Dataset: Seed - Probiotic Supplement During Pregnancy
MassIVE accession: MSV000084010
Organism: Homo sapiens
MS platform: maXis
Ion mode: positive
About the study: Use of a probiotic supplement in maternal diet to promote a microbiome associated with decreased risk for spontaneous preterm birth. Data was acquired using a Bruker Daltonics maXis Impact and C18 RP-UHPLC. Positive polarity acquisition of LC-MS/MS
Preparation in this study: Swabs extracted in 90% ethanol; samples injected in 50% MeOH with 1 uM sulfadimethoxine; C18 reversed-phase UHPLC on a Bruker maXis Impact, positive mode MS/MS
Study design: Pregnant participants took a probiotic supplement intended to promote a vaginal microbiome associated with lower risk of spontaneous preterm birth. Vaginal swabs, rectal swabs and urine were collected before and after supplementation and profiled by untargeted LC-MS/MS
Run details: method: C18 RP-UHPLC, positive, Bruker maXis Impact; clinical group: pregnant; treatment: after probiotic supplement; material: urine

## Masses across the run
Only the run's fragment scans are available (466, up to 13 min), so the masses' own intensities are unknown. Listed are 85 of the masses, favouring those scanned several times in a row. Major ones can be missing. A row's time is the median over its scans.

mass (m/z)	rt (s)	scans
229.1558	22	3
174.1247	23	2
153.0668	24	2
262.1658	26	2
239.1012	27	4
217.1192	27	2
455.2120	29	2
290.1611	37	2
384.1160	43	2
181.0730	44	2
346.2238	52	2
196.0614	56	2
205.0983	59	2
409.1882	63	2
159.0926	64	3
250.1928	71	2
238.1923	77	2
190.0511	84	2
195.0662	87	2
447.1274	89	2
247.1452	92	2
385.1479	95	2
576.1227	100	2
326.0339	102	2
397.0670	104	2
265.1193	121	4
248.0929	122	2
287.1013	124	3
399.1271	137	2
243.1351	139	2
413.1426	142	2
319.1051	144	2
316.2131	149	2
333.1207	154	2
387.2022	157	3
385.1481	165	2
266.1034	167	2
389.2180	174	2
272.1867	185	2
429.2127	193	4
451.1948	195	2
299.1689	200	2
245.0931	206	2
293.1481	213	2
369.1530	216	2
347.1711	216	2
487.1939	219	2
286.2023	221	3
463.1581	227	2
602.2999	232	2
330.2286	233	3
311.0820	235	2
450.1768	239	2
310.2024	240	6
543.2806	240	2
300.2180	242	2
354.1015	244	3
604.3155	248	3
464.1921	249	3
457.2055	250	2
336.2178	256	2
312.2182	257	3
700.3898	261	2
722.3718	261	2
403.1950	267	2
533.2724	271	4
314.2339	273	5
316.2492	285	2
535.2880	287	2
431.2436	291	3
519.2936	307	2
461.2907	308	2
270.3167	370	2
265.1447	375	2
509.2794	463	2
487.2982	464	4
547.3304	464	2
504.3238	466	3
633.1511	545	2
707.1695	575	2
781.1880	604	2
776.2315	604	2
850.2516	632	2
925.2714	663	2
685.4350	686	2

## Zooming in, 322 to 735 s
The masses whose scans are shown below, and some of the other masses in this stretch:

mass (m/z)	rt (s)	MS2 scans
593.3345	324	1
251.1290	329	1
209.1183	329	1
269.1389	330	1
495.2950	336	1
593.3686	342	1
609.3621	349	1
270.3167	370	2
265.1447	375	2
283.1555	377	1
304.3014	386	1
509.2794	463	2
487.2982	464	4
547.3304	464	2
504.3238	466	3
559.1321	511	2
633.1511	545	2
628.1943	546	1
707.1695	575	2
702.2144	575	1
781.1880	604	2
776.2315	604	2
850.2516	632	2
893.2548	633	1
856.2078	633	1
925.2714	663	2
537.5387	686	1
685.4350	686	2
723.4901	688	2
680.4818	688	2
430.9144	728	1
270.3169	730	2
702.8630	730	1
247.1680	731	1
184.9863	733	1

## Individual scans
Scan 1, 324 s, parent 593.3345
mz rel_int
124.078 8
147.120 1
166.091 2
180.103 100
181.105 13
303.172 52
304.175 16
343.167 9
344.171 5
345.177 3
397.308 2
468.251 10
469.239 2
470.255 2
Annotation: Assigned ions: 468.251 C26H34N3O5+, 343.167 C19H23N2O4+, 303.172 C17H23N2O3+, 180.103 C10H14NO2+, 124.078 C7H10NO+. Tentatively Urobilinogen, CCC1=C(C)C(Cc2[nH]c(Cc3[nH]c(CC4NC(=O)C(C)=C4CC)c(C)c3CCC(=O)O)c(CCC(=O)O)c2C)NC1=O (C33H44N4O6, [M+H]+). (p = 0.65). Likely class: Tetrapyrroles and derivatives.
Chance of each structure for C33H44N4O6 [M+H]+: Urobilinogen, CCC1=C(C)C(Cc2[nH]c(Cc3[nH]c(CC4NC(=O)C(C)=C4CC)c(C)c3CCC(=O)O)c(CCC(=O)O)c2C)NC1=O (65%); CCC1=C(C)C(Cc2[nH]c(Cc3[nH]c(CC4NC(=O)C(CC)=C4C)c(C)c3CCC(=O)O)c(CCC(=O)O)c2C)NC1=O (6%); something else (29%)

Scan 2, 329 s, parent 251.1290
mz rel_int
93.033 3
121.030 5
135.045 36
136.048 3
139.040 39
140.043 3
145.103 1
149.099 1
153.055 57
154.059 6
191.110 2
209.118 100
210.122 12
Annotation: Neutral losses: C2H2O to 209.118. Ion C14H19O4+, likely [M+H]+ of C14H18O4; structure open. (p = 0.79)

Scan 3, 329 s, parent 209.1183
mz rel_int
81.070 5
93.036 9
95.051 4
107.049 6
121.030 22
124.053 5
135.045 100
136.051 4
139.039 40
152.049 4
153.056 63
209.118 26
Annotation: Neutral losses: C4H8 to 153.056. Fragments: 153.056 C8H9O3+, 139.039 C7H7O3+, 135.045 C8H7O2+, 121.030 C7H5O2+. Ion C12H17O3+, likely [M+H]+ of C12H16O3; structure open. (p = 0.87)

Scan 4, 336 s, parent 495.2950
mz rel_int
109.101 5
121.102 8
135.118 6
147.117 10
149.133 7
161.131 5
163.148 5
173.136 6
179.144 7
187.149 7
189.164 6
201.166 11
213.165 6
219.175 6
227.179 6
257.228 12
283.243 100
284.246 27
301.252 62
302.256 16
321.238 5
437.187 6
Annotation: Assigned product ions: 283.243 C21H31+, 257.228 C19H29+, 201.166 C15H21+, 147.117 C11H15+. Ion C27H43O8+, likely [M+H]+ of C27H42O8; structure open. (p = 0.75). Likely class: Steroids and steroid derivatives.
Chance of each structure for C27H42O8 [M+H]+: CC(=O)C1CCC2C3CCC4CC(OC5OC(C(=O)O)C(O)C(O)C5O)CCC4(C)C3CCC12C (in silico) (19%); something else (81%)

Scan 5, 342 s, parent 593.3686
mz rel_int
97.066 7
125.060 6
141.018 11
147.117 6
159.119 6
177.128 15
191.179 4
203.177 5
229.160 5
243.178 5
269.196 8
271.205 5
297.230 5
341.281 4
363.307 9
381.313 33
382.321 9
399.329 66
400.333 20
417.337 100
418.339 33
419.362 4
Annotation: Neutral losses: C6H8O6 to 417.337. Tentative composition C33H53O9+. Another ion of the same compound would help confirm this. (p = 0.60)

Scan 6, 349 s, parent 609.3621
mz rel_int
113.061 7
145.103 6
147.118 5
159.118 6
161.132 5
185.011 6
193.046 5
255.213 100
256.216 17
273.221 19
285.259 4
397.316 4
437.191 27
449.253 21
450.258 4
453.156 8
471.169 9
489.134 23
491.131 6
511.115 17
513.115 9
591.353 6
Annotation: Tentative composition C33H53O10+. This scan alone may not settle the call.

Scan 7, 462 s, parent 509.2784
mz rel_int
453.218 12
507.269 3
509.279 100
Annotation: Neutral losses: C4H8 to 453.218. Ion C29H43NaO4P+, likely [M+Na]+ of C29H43O4P; structure open. Another ion of the same compound would help confirm this. (p = 0.84)

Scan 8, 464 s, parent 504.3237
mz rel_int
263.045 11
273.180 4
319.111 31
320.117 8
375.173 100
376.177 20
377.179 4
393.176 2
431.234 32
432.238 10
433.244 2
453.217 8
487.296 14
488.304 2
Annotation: Elutes with scan 7, and the two masses fit one molecule, C29H43O4P, as [M+Na]+ there and [M+NH4]+ here. Without that clue: Formula candidates: C31H42N3O3+, score 0.54. Under C31H42N3O3+: assigned product ions: 431.234 C27H31N2O3+, 375.173 C23H23N2O3+, 319.111 C19H15N2O3+. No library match.

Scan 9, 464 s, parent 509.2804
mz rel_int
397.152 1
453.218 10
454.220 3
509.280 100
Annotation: Neutral losses: C4H8 to 453.218. Ion C29H43NaO4P+, likely [M+Na]+ of C29H43O4P; structure open. (p = 0.88) Likely class: Organic phosphoric acids and derivatives. Another ion of the same compound would help confirm this.

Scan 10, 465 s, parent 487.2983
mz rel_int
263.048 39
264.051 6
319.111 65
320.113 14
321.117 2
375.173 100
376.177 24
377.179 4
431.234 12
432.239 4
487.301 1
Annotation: Appears at about the same time as scan 7, and the two masses fit one molecule, C29H43O4P, as [M+Na]+ there and [M+H]+ here. Assigned ions: 375.173 C21H28O4P+, 319.111 C17H20O4P+. Tentatively CC(C)(C)c1cc2c(c(C(C)(C)C)c1)OP(=O)(O)Oc1c(cc(C(C)(C)C)cc1C(C)(C)C)C2 (C29H43O4P, [M+H]+). (p = 0.53). Likely class: Organic phosphoric acids and derivatives.
Chance of each structure for C29H43O4P [M+H]+: CC(C)(C)c1cc2c(c(C(C)(C)C)c1)OP(=O)(O)Oc1c(cc(C(C)(C)C)cc1C(C)(C)C)C2 (53%); CC(C)(C)c1ccc2c(C(C)(C)C)c1Cc1c(C(C)(C)C)ccc(c1C(C)(C)C)OP(=O)(O)O2 (4%); COP1(=O)Oc2c(cc(C(C)(C)C)cc2C(C)(C)C)-c2cc(C(C)(C)C)cc(C(C)(C)C)c2O1 (4%); CC(C)(C)c1cc2c(c(C(C)(C)C)c1)Cc1c(cc(C(C)(C)C)cc1C(C)(C)C)OP(=O)(O)O2 (4%); something else (35%)

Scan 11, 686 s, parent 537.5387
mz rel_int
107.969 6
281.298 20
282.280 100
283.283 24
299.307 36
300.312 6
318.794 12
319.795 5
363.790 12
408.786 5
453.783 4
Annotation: [M+H]+ of C34H68N2O2; a weak lead is N-[2-(hexadecanoylamino)ethyl]hexadecanamide, CCCCCCCCCCCCCCCC(=O)NCCNC(=O)CCCCCCCCCCCCCCC or something close to it. (p = 0.59) Likely class: Fatty Acyls. This scan alone may not settle the call.

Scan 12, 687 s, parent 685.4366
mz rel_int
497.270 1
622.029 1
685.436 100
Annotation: Tentative composition C42H63NaO4P+. Another ion of the same compound would help confirm this.

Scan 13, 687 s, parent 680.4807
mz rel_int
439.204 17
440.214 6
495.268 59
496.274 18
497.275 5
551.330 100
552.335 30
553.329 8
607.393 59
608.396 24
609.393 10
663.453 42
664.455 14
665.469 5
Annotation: Neutral losses: NH3 to 663.453. Fragments: 607.393 C38H56O4P+, 551.330 C34H48O4P+, 495.268 C30H40O4P+, 439.204 C26H32O4P+. Tentatively Tris(2,4-di-tert-butylphenyl)phosphate, CC(C)(C)c1ccc(OP(=O)(Oc2ccc(C(C)(C)C)cc2C(C)(C)C)Oc2ccc(C(C)(C)C)cc2C(C)(C)C)c(C(C)(C)C)c1 (C42H63O4P, [M+NH4]+). (p = 0.68). Likely class: Organic phosphoric acids and derivatives.
Chance of each structure for C42H63O4P [M+NH4]+: Tris(2,4-di-tert-butylphenyl)phosphate, CC(C)(C)c1ccc(OP(=O)(Oc2ccc(C(C)(C)C)cc2C(C)(C)C)Oc2ccc(C(C)(C)C)cc2C(C)(C)C)c(C(C)(C)C)c1 (68%); tris(3,5-ditert-butylphenyl) phosphate, CC(C)(C)c1cc(OP(=O)(Oc2cc(C(C)(C)C)cc(C(C)(C)C)c2)Oc2cc(C(C)(C)C)cc(C(C)(C)C)c2)cc(C(C)(C)C)c1 (4%); something else (28%)

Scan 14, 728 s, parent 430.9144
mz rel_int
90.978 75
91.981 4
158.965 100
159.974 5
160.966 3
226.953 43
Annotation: Likely salt cluster ion. (p = 0.80)

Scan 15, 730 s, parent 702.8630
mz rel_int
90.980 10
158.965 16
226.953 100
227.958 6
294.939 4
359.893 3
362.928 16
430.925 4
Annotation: Likely salt cluster ion. This scan alone may not settle the call. (p = 0.80)

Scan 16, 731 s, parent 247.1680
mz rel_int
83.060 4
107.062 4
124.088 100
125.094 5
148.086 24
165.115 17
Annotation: Peaks explained: 165.115 C8H13N4+, 124.088 C6H10N3+. Tentative composition C12H19N6+. (p = 0.74)

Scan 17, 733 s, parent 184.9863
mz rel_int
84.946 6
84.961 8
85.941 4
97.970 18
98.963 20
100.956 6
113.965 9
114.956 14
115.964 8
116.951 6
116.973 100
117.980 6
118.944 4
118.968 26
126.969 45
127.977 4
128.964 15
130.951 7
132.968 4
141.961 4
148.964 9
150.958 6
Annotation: Likely inorganic or metal-containing ion. (p = 0.80)

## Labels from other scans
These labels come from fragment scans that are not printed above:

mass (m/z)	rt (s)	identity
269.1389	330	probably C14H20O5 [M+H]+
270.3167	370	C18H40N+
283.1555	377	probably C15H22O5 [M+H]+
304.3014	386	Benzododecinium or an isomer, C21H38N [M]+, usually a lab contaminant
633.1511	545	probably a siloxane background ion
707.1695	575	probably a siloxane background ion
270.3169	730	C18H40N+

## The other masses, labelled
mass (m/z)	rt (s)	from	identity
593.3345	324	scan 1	tentatively Urobilinogen, C33H44N4O6 [M+H]+
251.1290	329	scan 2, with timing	probably [M+H-H2O]+ of the molecule that gives 269.1389 (C14H20O5)
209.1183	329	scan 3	probably C12H16O3 [M+H]+
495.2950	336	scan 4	probably C27H42O8 [M+H]+
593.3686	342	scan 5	tentatively C33H53O9+
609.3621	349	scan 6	tentatively C33H53O10+
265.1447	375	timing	probably [M+H-H2O]+ of the molecule that gives 283.1555 (C15H22O5)
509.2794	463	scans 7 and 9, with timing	probably [M+Na]+ of the molecule that gives 487.2982 (C29H43O4P), usually a lab contaminant
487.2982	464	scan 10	tentatively CC(C)(C)c1cc2c(c(C(C)(C)C)c1)OP(=O)(O)Oc1c(cc(C(C)(C)C)cc1C(C)(C)C)C2, C29H43O4P [M+H]+, usually a lab contaminant
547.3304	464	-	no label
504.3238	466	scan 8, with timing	probably [M+NH4]+ of the molecule that gives 487.2982 (C29H43O4P), usually a lab contaminant
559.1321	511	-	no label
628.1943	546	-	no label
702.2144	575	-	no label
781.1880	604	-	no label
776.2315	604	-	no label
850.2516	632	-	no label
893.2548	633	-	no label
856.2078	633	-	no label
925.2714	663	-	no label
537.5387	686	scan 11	tentatively N-[2-(hexadecanoylamino)ethyl]hexadecanamide or an isomer, C34H68N2O2 [M+H]+, usually a lab contaminant
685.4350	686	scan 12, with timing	probably [M+Na]+ of the molecule that gives 680.4818 (tentatively Tris(2,4-di-tert-butylphenyl)phosphate), usually a lab contaminant
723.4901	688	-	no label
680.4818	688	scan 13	tentatively Tris(2,4-di-tert-butylphenyl)phosphate, C42H63O4P [M+NH4]+, usually a lab contaminant
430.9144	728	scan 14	probably a salt cluster ion
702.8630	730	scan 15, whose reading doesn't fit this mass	no label
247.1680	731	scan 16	tentatively C12H19N6+
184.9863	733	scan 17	probably an inorganic or metal-containing ion

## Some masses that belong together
- At 330 s, 2 masses probably come from one molecule, C14H20O5: 269.1389 [M+H]+ and 251.1290 [M+H-H2O]+.
- At 377 s, 2 masses probably come from one molecule, C15H22O5: 283.1555 [M+H]+ and 265.1447 [M+H-H2O]+.
- At 464 s, 3 masses probably come from one molecule, tentatively CC(C)(C)c1cc2c(c(C(C)(C)C)c1)OP(=O)(O)Oc1c(cc(C(C)(C)C)cc1C(C)(C)C)C2 (C29H43O4P), usually a lab contaminant: 487.2982 [M+H]+, 509.2794 [M+Na]+ and 504.3238 [M+NH4]+.
- At 688 s, 2 masses probably come from one molecule, tentatively Tris(2,4-di-tert-butylphenyl)phosphate (C42H63O4P), usually a lab contaminant: 680.4818 [M+NH4]+ and 685.4350 [M+Na]+.